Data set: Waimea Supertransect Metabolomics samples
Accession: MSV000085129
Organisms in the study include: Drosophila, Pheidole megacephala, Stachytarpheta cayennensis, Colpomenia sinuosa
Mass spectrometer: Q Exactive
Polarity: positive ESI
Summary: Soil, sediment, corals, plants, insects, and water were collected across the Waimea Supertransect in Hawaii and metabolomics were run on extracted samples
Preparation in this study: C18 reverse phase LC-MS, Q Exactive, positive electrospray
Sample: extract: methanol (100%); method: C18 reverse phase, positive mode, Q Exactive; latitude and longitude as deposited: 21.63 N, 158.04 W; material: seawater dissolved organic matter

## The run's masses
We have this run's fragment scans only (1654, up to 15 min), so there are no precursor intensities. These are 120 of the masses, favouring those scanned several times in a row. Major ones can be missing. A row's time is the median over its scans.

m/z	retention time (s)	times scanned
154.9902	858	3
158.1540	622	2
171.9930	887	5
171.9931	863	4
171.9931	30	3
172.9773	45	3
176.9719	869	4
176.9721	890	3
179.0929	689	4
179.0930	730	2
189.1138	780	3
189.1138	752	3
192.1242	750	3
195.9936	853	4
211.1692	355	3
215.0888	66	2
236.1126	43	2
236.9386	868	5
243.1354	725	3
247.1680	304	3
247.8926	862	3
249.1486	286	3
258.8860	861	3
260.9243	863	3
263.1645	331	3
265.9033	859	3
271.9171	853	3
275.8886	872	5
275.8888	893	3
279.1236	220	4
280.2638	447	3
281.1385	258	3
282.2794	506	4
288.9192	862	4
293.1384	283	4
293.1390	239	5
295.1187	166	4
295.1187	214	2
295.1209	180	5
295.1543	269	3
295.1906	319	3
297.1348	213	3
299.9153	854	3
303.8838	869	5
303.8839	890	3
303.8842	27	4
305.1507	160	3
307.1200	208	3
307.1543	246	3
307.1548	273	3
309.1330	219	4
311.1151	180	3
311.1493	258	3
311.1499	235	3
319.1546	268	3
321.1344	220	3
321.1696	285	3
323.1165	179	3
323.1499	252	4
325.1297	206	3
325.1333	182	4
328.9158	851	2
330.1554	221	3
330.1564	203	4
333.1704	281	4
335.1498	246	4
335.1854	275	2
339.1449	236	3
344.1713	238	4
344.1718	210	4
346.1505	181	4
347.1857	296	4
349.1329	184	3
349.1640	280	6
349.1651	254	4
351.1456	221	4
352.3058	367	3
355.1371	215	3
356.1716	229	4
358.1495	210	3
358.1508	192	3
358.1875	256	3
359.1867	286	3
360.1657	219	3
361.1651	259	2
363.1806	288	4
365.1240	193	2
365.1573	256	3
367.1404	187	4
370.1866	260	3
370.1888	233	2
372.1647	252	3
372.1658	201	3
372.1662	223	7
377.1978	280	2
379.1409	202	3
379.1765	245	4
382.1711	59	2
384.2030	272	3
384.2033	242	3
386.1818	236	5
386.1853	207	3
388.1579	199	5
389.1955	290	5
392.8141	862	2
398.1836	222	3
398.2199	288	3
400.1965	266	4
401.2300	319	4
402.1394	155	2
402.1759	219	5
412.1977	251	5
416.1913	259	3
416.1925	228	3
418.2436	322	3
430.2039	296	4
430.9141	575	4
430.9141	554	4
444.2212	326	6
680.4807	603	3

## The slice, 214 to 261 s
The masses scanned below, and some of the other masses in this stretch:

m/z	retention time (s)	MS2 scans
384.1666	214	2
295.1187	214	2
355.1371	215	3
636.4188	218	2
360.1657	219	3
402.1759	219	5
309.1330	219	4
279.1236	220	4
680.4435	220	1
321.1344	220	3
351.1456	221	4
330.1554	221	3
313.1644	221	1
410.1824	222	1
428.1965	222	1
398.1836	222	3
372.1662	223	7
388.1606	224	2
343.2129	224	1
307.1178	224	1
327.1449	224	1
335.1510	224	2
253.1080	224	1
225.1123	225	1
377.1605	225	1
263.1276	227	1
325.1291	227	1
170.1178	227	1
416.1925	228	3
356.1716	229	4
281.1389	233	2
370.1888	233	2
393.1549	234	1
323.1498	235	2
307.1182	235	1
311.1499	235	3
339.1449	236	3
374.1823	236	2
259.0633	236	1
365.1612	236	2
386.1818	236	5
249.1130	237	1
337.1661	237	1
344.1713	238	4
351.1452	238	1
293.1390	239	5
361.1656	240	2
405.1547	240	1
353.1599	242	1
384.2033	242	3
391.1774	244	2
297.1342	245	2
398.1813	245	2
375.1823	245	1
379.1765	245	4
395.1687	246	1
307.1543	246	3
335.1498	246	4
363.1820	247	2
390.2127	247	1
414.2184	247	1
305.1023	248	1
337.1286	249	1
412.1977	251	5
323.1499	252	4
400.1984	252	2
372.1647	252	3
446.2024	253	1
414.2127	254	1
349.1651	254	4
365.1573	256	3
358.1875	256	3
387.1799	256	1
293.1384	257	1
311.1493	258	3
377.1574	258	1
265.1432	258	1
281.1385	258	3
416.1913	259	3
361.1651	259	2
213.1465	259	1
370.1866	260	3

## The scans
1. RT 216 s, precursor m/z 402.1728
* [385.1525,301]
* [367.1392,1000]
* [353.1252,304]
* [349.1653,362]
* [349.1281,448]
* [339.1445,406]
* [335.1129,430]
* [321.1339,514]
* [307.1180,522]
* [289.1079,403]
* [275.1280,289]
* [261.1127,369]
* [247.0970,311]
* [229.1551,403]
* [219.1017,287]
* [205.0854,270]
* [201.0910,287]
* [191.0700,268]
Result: C18H28NO9+; most likely C18H24O9 as [M+NH4]+. No structure assigned.
Assigned peaks:
- 385.1525: C18H25O9+
- 367.1392: C18H23O8+
- 353.1252: C17H21O8+
- 349.1281: C18H21O7+
- 339.1445: C17H23O7+
- 335.1129: C17H19O7+
- 321.1339: C17H21O6+
- 307.1180: C16H19O6+
- 289.1079: C16H17O5+
- 275.1280: C16H19O4+
- 261.1127: C15H17O4+
- 219.1017: C13H15O3+
- 201.0910: C13H13O2+
- 191.0700: C11H11O3+

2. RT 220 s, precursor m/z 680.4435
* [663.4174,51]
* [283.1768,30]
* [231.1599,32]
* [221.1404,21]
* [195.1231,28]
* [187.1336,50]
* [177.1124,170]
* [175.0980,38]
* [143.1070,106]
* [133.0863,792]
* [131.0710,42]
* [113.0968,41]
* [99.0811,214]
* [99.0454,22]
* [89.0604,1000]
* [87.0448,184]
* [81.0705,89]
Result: [M+NH4]+ of C30H62O15; a weak lead is OCCOCCOCCOCCOCCOCCOCCCCOCCOCCOCCOCCOCCOCCOCCO or something close to it. Likely class: Organooxygen compounds.
Assigned peaks:
- 663.4174: C30H63O15+
- 187.1336: C10H19O3+
- 177.1124: C8H17O4+
- 143.1070: C8H15O2+
- 133.0863: C6H13O3+
- 131.0710: C6H11O3+
- 113.0968: C7H13O+
- 99.0811: C6H11O+
- 89.0604: C4H9O2+
- 87.0448: C4H7O2+
- 81.0705: C6H9+

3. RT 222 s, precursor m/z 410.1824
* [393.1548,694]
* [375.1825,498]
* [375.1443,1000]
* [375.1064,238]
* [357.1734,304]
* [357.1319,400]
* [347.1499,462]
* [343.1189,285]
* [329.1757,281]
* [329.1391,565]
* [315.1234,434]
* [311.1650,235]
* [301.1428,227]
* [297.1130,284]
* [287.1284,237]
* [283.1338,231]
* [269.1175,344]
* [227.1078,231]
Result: C20H28NO8+; most likely C20H24O8 as [M+NH4]+. No structure assigned.
Assigned peaks:
- 393.1548: C20H25O8+
- 375.1443: C20H23O7+
- 347.1499: C19H23O6+
- 343.1189: C19H19O6+
- 329.1391: C19H21O5+
- 315.1234: C18H19O5+
- 301.1428: C18H21O4+
- 297.1130: C18H17O4+
- 287.1284: C17H19O4+
- 283.1338: C18H19O3+
- 269.1175: C17H17O3+
- 227.1078: C15H15O2+

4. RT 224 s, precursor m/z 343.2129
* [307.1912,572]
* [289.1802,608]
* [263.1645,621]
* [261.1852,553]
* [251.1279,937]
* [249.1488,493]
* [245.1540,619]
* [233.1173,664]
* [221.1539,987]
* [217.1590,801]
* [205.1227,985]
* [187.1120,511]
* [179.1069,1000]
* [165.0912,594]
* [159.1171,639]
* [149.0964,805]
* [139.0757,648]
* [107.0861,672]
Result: C18H31O6+; most likely C18H30O6 as [M+H]+. No structure assigned.
Assigned peaks:
- 307.1912: C18H27O4+
- 289.1802: C18H25O3+
- 263.1645: C16H23O3+
- 261.1852: C17H25O2+
- 249.1488: C15H21O3+
- 245.1540: C16H21O2+
- 221.1539: C14H21O2+
- 217.1590: C15H21O+
- 187.1120: C13H15O+
- 179.1069: C11H15O2+
- 165.0912: C10H13O2+
- 159.1171: C12H15+
- 149.0964: C10H13O+
- 139.0757: C8H11O2+
- 107.0861: C8H11+

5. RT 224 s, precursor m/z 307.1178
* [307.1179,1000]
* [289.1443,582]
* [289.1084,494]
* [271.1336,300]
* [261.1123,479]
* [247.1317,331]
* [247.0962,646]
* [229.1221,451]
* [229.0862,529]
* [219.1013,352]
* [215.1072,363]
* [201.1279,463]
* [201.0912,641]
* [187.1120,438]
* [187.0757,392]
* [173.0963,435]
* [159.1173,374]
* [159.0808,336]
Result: Tentative composition C16H19O6+. Possibly formed in the source.
Assigned peaks:
- 307.1179: C16H19O6+ precursor
- 289.1084: C16H17O5+
- 261.1123: C15H17O4+
- 247.0962: C14H15O4+
- 229.1221: C15H17O2+
- 229.0862: C14H13O3+
- 219.1013: C13H15O3+
- 215.1072: C14H15O2+
- 201.1279: C14H17O+
- 201.0912: C13H13O2+
- 187.1120: C13H15O+
- 187.0757: C12H11O2+
- 173.0963: C12H13O+
- 159.1173: C12H15+
- 159.0808: C11H11O+

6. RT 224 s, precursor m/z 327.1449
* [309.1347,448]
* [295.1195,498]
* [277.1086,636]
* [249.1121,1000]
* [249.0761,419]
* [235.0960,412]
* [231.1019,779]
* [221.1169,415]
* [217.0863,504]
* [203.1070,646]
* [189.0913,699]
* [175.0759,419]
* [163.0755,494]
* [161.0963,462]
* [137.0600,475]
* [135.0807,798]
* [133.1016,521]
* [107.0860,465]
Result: C16H23O7+; most likely C16H22O7 as [M+H]+. No structure assigned.
Assigned peaks:
- 309.1347: C16H21O6+
- 295.1195: C15H19O6+
- 277.1086: C15H17O5+
- 249.1121: C14H17O4+
- 249.0761: C13H13O5+
- 235.0960: C13H15O4+
- 231.1019: C14H15O3+
- 221.1169: C13H17O3+
- 217.0863: C13H13O3+
- 203.1070: C13H15O2+
- 189.0913: C12H13O2+
- 175.0759: C11H11O2+
- 163.0755: C10H11O2+
- 161.0963: C11H13O+
- 137.0600: C8H9O2+
- 135.0807: C9H11O+
- 133.1016: C10H13+
- 107.0860: C8H11+

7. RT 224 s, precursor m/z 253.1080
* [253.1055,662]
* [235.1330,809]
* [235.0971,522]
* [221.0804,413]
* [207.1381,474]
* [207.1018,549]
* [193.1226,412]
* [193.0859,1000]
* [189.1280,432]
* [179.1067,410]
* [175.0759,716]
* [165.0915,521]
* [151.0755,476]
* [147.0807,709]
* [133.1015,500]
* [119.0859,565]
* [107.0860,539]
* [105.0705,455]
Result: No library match. No formula scored well. Losses from the precursor: H2O to 235.0971. Low-mass fragments fit 133.1015 C10H13+, 119.0859 C9H11+, 107.0860 C8H11+, 105.0705 C8H9+.

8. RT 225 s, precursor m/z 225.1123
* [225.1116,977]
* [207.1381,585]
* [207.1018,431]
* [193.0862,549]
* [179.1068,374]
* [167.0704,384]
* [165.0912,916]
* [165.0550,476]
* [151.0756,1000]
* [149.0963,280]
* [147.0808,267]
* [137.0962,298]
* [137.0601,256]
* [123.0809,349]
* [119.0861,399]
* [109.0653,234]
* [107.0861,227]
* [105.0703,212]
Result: Composition C12H17O4+; not identified further.
Assigned peaks:
- 225.1116: C12H17O4+ precursor
- 207.1018: C12H15O3+
- 193.0862: C11H13O3+
- 179.1068: C11H15O2+
- 167.0704: C9H11O3+
- 165.0912: C10H13O2+
- 165.0550: C9H9O3+
- 151.0756: C9H11O2+
- 149.0963: C10H13O+
- 147.0808: C10H11O+
- 137.0962: C9H13O+
- 137.0601: C8H9O2+
- 123.0809: C8H11O+
- 119.0861: C9H11+
- 109.0653: C7H9O+
- 107.0861: C8H11+
- 105.0703: C8H9+

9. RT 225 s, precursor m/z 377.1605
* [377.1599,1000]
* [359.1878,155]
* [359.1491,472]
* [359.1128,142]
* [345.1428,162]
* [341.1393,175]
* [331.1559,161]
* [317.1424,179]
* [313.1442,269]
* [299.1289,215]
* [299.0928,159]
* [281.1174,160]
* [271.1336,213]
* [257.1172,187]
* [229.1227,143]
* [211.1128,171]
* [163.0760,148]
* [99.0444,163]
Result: Composition C20H25O7+; not identified further.
Assigned peaks:
- 377.1599: C20H25O7+ precursor
- 359.1491: C20H23O6+
- 341.1393: C20H21O5+
- 331.1559: C19H23O5+
- 313.1442: C19H21O4+
- 299.1289: C18H19O4+
- 299.0928: C17H15O5+
- 281.1174: C18H17O3+
- 271.1336: C17H19O3+
- 257.1172: C16H17O3+
- 229.1227: C15H17O2+
- 211.1128: C15H15O+
- 163.0760: C10H11O2+
- 99.0444: C5H7O2+

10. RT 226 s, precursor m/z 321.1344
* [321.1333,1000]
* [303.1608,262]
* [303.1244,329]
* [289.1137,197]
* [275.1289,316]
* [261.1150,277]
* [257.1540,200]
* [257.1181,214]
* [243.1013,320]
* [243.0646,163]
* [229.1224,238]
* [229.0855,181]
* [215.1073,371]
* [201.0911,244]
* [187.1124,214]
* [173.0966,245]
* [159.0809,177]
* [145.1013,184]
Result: C17H21O6+; most likely C17H20O6 as [M+H]+. No structure assigned.
Assigned peaks:
- 321.1333: C17H21O6+ precursor
- 303.1244: C17H19O5+
- 275.1289: C16H19O4+
- 257.1181: C16H17O3+
- 243.1013: C15H15O3+
- 243.0646: C14H11O4+
- 229.1224: C15H17O2+
- 229.0855: C14H13O3+
- 215.1073: C14H15O2+
- 201.0911: C13H13O2+
- 187.1124: C13H15O+
- 173.0966: C12H13O+
- 159.0809: C11H11O+
- 145.1013: C11H13+

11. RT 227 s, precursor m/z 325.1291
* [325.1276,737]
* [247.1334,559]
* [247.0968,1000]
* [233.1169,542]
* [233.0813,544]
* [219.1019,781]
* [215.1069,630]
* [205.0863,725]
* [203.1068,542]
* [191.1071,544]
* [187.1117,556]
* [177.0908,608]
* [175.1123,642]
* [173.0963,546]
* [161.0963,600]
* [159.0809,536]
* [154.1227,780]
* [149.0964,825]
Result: Tentative composition C16H21O7+. A better scan would help confirm this.
Assigned peaks:
- 325.1276: C16H21O7+ precursor
- 247.1334: C15H19O3+
- 247.0968: C14H15O4+
- 233.1169: C14H17O3+
- 233.0813: C13H13O4+
- 219.1019: C13H15O3+
- 215.1069: C14H15O2+
- 205.0863: C12H13O3+
- 203.1068: C13H15O2+
- 191.1071: C12H15O2+
- 187.1117: C13H15O+
- 177.0908: C11H13O2+
- 175.1123: C12H15O+
- 173.0963: C12H13O+
- 161.0963: C11H13O+
- 159.0809: C11H11O+
- 149.0964: C10H13O+

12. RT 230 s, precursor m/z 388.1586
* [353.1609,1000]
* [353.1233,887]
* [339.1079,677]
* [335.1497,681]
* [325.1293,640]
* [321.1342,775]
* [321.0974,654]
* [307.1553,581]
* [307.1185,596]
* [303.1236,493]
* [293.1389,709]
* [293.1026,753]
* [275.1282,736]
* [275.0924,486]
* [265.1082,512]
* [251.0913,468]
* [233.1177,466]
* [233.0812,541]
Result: C17H26NO9+; most likely C17H22O9 as [M+NH4]+. No structure assigned. Likely class: Prenol lipids.
Assigned peaks:
- 353.1233: C17H21O8+
- 339.1079: C16H19O8+
- 325.1293: C16H21O7+
- 321.0974: C16H17O7+
- 307.1185: C16H19O6+
- 293.1389: C16H21O5+
- 293.1026: C15H17O6+
- 275.1282: C16H19O4+
- 275.0924: C15H15O5+
- 265.1082: C14H17O5+
- 251.0913: C13H15O5+
- 233.1177: C14H17O3+

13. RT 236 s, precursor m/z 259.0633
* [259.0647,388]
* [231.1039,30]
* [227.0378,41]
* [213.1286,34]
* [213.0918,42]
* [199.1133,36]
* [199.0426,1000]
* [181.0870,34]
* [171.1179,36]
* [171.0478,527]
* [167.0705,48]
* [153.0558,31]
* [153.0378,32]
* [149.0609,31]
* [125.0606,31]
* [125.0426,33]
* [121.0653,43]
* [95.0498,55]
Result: C11H15O5S+; most likely C11H14O5S as [M+H]+. No structure assigned.
Assigned peaks:
- 259.0647: C11H15O5S+ precursor
- 227.0378: C10H11O4S+
- 199.0426: C9H11O3S+
- 171.0478: C8H11O2S+
- 167.0705: C9H11O3+
- 121.0653: C8H9O+
- 95.0498: C6H7O+

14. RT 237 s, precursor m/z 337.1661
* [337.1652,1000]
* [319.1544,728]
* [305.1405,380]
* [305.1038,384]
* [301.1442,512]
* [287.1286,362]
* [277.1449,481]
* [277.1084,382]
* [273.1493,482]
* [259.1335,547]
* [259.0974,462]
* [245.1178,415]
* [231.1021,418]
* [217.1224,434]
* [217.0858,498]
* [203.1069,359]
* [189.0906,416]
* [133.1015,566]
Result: Tentative composition C18H25O6+.
Assigned peaks:
- 337.1652: C18H25O6+ precursor
- 319.1544: C18H23O5+
- 305.1405: C17H21O5+
- 301.1442: C18H21O4+
- 287.1286: C17H19O4+
- 277.1449: C16H21O4+
- 277.1084: C15H17O5+
- 273.1493: C17H21O3+
- 259.1335: C16H19O3+
- 259.0974: C15H15O4+
- 245.1178: C15H17O3+
- 231.1021: C14H15O3+
- 217.1224: C14H17O2+
- 217.0858: C13H13O3+
- 203.1069: C13H15O2+
- 189.0906: C12H13O2+
- 133.1015: C10H13+

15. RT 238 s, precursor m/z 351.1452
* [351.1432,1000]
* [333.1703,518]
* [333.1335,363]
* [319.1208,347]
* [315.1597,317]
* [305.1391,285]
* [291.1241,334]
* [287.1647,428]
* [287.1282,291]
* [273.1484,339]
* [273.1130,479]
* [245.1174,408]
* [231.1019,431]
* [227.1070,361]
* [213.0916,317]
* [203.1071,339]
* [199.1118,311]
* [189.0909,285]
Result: C18H23O7+; most likely C18H22O7 as [M+H]+. No structure assigned. A better scan would help confirm this.
Assigned peaks:
- 351.1432: C18H23O7+ precursor
- 333.1335: C18H21O6+
- 319.1208: C17H19O6+
- 305.1391: C17H21O5+
- 291.1241: C16H19O5+
- 287.1282: C17H19O4+
- 273.1484: C17H21O3+
- 273.1130: C16H17O4+
- 245.1174: C15H17O3+
- 231.1019: C14H15O3+
- 227.1070: C15H15O2+
- 213.0916: C14H13O2+
- 203.1071: C13H15O2+
- 199.1118: C14H15O+
- 189.0909: C12H13O2+

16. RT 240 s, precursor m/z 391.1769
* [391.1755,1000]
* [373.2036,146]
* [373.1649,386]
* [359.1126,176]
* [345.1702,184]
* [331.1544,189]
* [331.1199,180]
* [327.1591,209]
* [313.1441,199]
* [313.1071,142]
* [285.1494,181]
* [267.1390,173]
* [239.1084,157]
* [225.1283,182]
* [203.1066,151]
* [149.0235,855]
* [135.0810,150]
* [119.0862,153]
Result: C21H27O7+; most likely C21H26O7 as [M+H]+. No structure assigned.
Assigned peaks:
- 391.1755: C21H27O7+ precursor
- 373.1649: C21H25O6+
- 345.1702: C20H25O5+
- 331.1544: C19H23O5+
- 331.1199: C18H19O6+
- 327.1591: C20H23O4+
- 313.1441: C19H21O4+
- 313.1071: C18H17O5+
- 285.1494: C18H21O3+
- 267.1390: C18H19O2+
- 239.1084: C16H15O2+
- 225.1283: C16H17O+
- 203.1066: C13H15O2+
- 149.0235: C8H5O3+
- 135.0810: C9H11O+
- 119.0862: C9H11+
Ranked candidates for C21H26O7 [M+H]+:
- Salvinorin B, COC(=O)C1CC(O)C(=O)C2C1(C)CCC1C(=O)OC(c3ccoc3)CC12C: 0.32
- none of these: 0.68

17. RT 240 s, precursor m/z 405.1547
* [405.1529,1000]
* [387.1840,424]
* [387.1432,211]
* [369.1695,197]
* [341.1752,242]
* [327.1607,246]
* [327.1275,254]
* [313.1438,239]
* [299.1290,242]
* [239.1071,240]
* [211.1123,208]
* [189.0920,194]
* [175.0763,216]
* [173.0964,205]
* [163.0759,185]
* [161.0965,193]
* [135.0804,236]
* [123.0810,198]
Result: C19H26NaO8+; most likely C19H26O8 as [M+Na]+. No structure assigned. This ion alone may not settle the call.
Assigned peaks:
- 405.1529: C19H26NaO8+ precursor
- 387.1432: C19H24NaO7+
- 299.1290: C18H19O4+
- 239.1071: C16H15O2+
- 211.1123: C15H15O+
- 189.0920: C12H13O2+
- 175.0763: C11H11O2+
- 173.0964: C12H13O+
- 163.0759: C10H11O2+
- 161.0965: C11H13O+
- 135.0804: C9H11O+
- 123.0810: C8H11O+

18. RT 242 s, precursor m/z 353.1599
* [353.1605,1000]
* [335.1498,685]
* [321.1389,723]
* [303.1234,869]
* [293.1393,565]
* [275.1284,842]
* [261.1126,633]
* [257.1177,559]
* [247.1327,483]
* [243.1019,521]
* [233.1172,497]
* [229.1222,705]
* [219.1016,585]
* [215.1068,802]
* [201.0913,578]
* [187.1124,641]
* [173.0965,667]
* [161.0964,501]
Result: C18H25O7+; most likely C18H24O7 as [M+H]+. No structure assigned.
Assigned peaks:
- 353.1605: C18H25O7+ precursor
- 335.1498: C18H23O6+
- 303.1234: C17H19O5+
- 293.1393: C16H21O5+
- 275.1284: C16H19O4+
- 261.1126: C15H17O4+
- 257.1177: C16H17O3+
- 247.1327: C15H19O3+
- 243.1019: C15H15O3+
- 233.1172: C14H17O3+
- 229.1222: C15H17O2+
- 219.1016: C13H15O3+
- 215.1068: C14H15O2+
- 201.0913: C13H13O2+
- 187.1124: C13H15O+
- 173.0965: C12H13O+
- 161.0964: C11H13O+

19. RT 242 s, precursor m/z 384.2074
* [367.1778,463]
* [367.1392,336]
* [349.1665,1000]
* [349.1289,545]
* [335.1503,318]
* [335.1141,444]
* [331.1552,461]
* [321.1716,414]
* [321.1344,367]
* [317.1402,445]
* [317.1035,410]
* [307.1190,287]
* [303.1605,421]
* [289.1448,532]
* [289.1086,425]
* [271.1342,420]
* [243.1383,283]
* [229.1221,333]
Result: Reads as calcium adduct ion (CaC13H36N4O4S+).

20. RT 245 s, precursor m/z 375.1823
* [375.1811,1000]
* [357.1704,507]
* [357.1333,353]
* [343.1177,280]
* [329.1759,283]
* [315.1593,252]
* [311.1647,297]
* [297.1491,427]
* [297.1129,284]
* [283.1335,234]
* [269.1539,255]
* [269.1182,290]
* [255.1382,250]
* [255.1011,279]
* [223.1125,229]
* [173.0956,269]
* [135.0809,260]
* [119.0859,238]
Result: Tentative composition C21H27O6+.
Assigned peaks:
- 375.1811: C21H27O6+ precursor
- 357.1704: C21H25O5+
- 329.1759: C20H25O4+
- 315.1593: C19H23O4+
- 311.1647: C20H23O3+
- 297.1491: C19H21O3+
- 297.1129: C18H17O4+
- 283.1335: C18H19O3+
- 269.1539: C18H21O2+
- 269.1182: C17H17O3+
- 255.1382: C17H19O2+
- 255.1011: C16H15O3+
- 223.1125: C16H15O+
- 173.0956: C12H13O+
- 135.0809: C9H11O+
- 119.0859: C9H11+

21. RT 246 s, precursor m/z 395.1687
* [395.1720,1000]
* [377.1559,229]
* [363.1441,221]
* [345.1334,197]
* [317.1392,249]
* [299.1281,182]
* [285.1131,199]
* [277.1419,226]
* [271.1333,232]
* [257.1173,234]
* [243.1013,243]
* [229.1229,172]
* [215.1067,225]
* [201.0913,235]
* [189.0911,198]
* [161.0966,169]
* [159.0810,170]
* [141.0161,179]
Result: Tentative composition C20H27O8+. A better scan would help confirm this.
Assigned peaks:
- 395.1720: C20H27O8+ precursor
- 363.1441: C19H23O7+
- 345.1334: C19H21O6+
- 317.1392: C18H21O5+
- 299.1281: C18H19O4+
- 285.1131: C17H17O4+
- 271.1333: C17H19O3+
- 257.1173: C16H17O3+
- 243.1013: C15H15O3+
- 229.1229: C15H17O2+
- 215.1067: C14H15O2+
- 201.0913: C13H13O2+
- 189.0911: C12H13O2+
- 161.0966: C11H13O+
- 159.0810: C11H11O+

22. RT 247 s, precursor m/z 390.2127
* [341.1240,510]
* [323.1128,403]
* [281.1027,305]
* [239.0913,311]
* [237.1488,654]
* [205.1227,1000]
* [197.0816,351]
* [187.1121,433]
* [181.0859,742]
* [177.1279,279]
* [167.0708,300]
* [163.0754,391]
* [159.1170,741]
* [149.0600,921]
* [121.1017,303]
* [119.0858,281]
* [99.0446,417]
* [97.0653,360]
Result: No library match. No formula scored well. Low-mass fragments fit 159.1170 C12H15+, 121.1017 C9H13+, 119.0858 C9H11+.

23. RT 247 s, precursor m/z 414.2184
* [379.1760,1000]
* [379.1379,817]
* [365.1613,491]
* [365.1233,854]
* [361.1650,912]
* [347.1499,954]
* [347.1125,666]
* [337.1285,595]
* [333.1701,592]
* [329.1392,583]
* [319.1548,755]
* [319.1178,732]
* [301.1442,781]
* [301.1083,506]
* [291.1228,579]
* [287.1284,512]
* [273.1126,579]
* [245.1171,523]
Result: Reads as calcium adduct ion (CaC16H39N2O5Cl+).

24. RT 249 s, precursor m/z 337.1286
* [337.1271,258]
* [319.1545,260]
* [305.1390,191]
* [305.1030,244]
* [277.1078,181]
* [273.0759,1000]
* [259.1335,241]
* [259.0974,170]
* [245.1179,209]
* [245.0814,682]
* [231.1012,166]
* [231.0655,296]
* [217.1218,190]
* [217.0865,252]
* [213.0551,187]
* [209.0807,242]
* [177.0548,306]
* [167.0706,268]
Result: C17H21O7+; most likely C17H20O7 as [M+H]+. No structure assigned.
Assigned peaks:
- 337.1271: C17H21O7+ precursor
- 305.1030: C16H17O6+
- 277.1078: C15H17O5+
- 273.0759: C15H13O5+
- 259.1335: C16H19O3+
- 259.0974: C15H15O4+
- 245.1179: C15H17O3+
- 245.0814: C14H13O4+
- 231.1012: C14H15O3+
- 231.0655: C13H11O4+
- 217.1218: C14H17O2+
- 217.0865: C13H13O3+
- 209.0807: C11H13O4+
- 177.0548: C10H9O3+
- 167.0706: C9H11O3+

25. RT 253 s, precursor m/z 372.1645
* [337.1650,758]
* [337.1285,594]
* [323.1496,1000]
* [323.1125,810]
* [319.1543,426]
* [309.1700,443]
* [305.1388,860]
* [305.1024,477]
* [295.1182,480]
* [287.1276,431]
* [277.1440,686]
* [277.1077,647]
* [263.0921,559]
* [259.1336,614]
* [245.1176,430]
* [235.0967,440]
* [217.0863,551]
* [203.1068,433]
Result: C17H26NO8+; most likely C17H22O8 as [M+NH4]+. No structure assigned.
Assigned peaks:
- 337.1285: C17H21O7+
- 323.1125: C16H19O7+
- 305.1024: C16H17O6+
- 295.1182: C15H19O6+
- 277.1440: C16H21O4+
- 277.1077: C15H17O5+
- 263.0921: C14H15O5+
- 259.1336: C16H19O3+
- 245.1176: C15H17O3+
- 235.0967: C13H15O4+
- 203.1068: C13H15O2+

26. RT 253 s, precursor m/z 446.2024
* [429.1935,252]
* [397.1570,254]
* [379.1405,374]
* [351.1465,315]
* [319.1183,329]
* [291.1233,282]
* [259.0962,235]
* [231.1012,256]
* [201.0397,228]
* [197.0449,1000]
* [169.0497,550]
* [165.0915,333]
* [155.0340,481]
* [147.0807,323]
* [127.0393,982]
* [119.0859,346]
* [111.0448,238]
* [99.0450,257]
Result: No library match. No formula scored well. Low-mass fragments fit 119.0859 C9H11+, 111.0448 C6H7O2+, 99.0450 C5H7O2+.

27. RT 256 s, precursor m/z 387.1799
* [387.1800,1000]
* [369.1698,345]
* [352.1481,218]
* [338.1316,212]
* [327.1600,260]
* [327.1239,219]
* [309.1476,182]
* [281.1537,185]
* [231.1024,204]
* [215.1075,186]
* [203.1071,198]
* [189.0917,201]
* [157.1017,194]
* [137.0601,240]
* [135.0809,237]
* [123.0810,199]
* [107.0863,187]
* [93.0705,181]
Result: C22H27O6+; most likely C22H26O6 as [M+H]+. No structure assigned.
Assigned peaks:
- 387.1800: C22H27O6+ precursor
- 369.1698: C22H25O5+
- 327.1600: C20H23O4+
- 327.1239: C19H19O5+
- 281.1537: C19H21O2+
- 231.1024: C14H15O3+
- 215.1075: C14H15O2+
- 203.1071: C13H15O2+
- 189.0917: C12H13O2+
- 157.1017: C12H13+
- 137.0601: C8H9O2+
- 135.0809: C9H11O+
- 123.0810: C8H11O+
- 107.0863: C8H11+
- 93.0705: C7H9+

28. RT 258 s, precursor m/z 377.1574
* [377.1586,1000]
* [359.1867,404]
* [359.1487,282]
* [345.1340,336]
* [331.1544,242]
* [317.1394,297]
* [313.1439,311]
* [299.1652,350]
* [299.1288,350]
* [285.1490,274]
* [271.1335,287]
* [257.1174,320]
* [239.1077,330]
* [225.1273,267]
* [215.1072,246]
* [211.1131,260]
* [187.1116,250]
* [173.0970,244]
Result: Composition C20H25O7+; not identified further.
Assigned peaks:
- 377.1586: C20H25O7+ precursor
- 359.1487: C20H23O6+
- 345.1340: C19H21O6+
- 331.1544: C19H23O5+
- 317.1394: C18H21O5+
- 313.1439: C19H21O4+
- 299.1652: C19H23O3+
- 299.1288: C18H19O4+
- 285.1490: C18H21O3+
- 271.1335: C17H19O3+
- 257.1174: C16H17O3+
- 239.1077: C16H15O2+
- 225.1273: C16H17O+
- 215.1072: C14H15O2+
- 211.1131: C15H15O+
- 187.1116: C13H15O+
- 173.0970: C12H13O+

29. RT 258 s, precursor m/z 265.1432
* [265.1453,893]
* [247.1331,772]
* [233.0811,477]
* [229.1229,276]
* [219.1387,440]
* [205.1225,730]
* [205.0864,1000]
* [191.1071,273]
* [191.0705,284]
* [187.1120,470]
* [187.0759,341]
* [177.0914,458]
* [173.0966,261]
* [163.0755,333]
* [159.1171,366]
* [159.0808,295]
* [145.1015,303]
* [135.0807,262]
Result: Composition C15H21O4+; not identified further. A better scan would help confirm this.
Assigned peaks:
- 265.1453: C15H21O4+ precursor
- 247.1331: C15H19O3+
- 229.1229: C15H17O2+
- 219.1387: C14H19O2+
- 205.1225: C13H17O2+
- 205.0864: C12H13O3+
- 191.1071: C12H15O2+
- 191.0705: C11H11O3+
- 187.1120: C13H15O+
- 187.0759: C12H11O2+
- 177.0914: C11H13O2+
- 173.0966: C12H13O+
- 163.0755: C10H11O2+
- 159.1171: C12H15+
- 159.0808: C11H11O+
- 145.1015: C11H13+
- 135.0807: C9H11O+

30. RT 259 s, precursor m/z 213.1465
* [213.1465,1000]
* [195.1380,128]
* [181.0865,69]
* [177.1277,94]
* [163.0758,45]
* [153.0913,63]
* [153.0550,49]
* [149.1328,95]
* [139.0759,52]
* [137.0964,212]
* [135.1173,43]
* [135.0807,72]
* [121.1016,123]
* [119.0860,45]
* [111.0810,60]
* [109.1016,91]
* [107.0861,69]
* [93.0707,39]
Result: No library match. No formula scored well.

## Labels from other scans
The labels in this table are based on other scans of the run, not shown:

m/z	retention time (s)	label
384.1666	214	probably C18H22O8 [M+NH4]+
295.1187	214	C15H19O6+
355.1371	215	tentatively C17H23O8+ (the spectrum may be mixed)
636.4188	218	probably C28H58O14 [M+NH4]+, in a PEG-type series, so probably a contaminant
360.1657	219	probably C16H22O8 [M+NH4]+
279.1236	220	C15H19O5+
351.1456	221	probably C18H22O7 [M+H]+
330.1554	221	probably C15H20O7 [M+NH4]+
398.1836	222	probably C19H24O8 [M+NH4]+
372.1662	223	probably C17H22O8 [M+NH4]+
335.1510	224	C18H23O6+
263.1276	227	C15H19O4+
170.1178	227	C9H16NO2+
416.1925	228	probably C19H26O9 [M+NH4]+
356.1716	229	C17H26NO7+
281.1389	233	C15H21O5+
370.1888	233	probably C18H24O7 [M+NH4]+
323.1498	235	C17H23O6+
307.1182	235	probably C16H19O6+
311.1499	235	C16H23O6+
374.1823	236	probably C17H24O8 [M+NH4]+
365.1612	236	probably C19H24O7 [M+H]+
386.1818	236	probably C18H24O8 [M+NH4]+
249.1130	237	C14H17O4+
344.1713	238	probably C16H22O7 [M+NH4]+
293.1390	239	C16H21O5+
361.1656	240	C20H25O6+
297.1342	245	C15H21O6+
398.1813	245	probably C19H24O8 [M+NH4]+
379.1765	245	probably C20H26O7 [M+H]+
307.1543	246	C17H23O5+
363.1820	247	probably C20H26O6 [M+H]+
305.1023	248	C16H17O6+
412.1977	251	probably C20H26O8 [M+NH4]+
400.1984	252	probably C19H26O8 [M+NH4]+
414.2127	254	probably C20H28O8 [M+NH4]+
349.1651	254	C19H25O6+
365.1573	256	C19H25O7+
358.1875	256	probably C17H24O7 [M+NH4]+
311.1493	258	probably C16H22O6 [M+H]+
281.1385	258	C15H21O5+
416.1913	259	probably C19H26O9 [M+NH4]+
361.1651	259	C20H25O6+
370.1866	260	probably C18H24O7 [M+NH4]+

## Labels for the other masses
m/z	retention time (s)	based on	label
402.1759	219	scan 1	probably C18H24O9 [M+NH4]+
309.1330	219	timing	probably [M+H-H2O]+ of the molecule that gives 327.1449 (C16H22O7)
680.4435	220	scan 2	tentatively OCCOCCOCCOCCOCCOCCOCCCCOCCOCCOCCOCCOCCOCCOCCO or an isomer, C30H62O15 [M+NH4]+, usually a lab contaminant
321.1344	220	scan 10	probably C17H20O6 [M+H]+
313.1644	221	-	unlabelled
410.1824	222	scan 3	probably C20H24O8 [M+NH4]+
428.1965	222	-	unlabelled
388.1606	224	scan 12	probably C17H22O9 [M+NH4]+
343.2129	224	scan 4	probably C18H30O6 [M+H]+
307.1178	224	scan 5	tentatively C16H19O6+
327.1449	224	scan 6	probably C16H22O7 [M+H]+
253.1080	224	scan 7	unlabelled
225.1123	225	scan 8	C12H17O4+
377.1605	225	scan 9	C20H25O7+
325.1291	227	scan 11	tentatively C16H21O7+
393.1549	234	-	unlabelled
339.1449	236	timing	probably [M+H-H2O]+ of the molecule that gives 374.1823 (C17H24O8)
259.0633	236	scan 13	probably C11H14O5S [M+H]+
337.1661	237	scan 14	tentatively C18H25O6+
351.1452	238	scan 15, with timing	probably [M+H-H2O]+ of the molecule that gives 386.1818 (C18H24O8)
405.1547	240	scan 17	probably C19H26O8 [M+Na]+
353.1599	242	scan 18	probably C18H24O7 [M+H]+
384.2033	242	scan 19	probably a calcium adduct ion
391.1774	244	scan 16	probably C21H26O7 [M+H]+
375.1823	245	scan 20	tentatively C21H27O6+
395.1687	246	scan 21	tentatively C20H27O8+
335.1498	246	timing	probably [M+H-H2O]+ of the molecule that gives 353.1599 (C18H24O7)
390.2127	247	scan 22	unlabelled
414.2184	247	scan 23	probably a calcium adduct ion
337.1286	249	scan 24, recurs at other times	probably C17H20O7 [M+H]+ (perhaps background, or a peak's tail)
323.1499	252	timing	probably [M+H-H2O]+ of the molecule that gives 358.1875 (C17H24O7)
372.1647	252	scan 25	probably C17H22O8 [M+NH4]+
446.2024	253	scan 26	unlabelled
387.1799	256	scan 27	probably C22H26O6 [M+H]+
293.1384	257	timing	probably [M+H-H2O]+ of the molecule that gives 311.1493 (C16H22O6)
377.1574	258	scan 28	C20H25O7+
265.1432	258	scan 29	probably C15H21O4+
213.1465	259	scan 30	unlabelled

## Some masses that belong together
- At 224 s, 2 masses probably come from one molecule, C16H22O7: 327.1449 [M+H]+ and 309.1330 [M+H-H2O]+.
- At 236 s, 2 masses probably come from one molecule, C17H24O8: 374.1823 [M+NH4]+ and 339.1449 [M+H-H2O]+.
- At 236 s, 2 masses probably come from one molecule, C18H24O8: 386.1818 [M+NH4]+ and 351.1452 [M+H-H2O]+.
- At 242 s, 2 masses probably come from one molecule, C18H24O7: 353.1599 [M+H]+ and 335.1498 [M+H-H2O]+.
- At 256 s, 2 masses probably come from one molecule, C17H24O7: 358.1875 [M+NH4]+ and 323.1499 [M+H-H2O]+.
- At 258 s, 2 masses probably come from one molecule, C16H22O6: 311.1493 [M+H]+ and 293.1384 [M+H-H2O]+.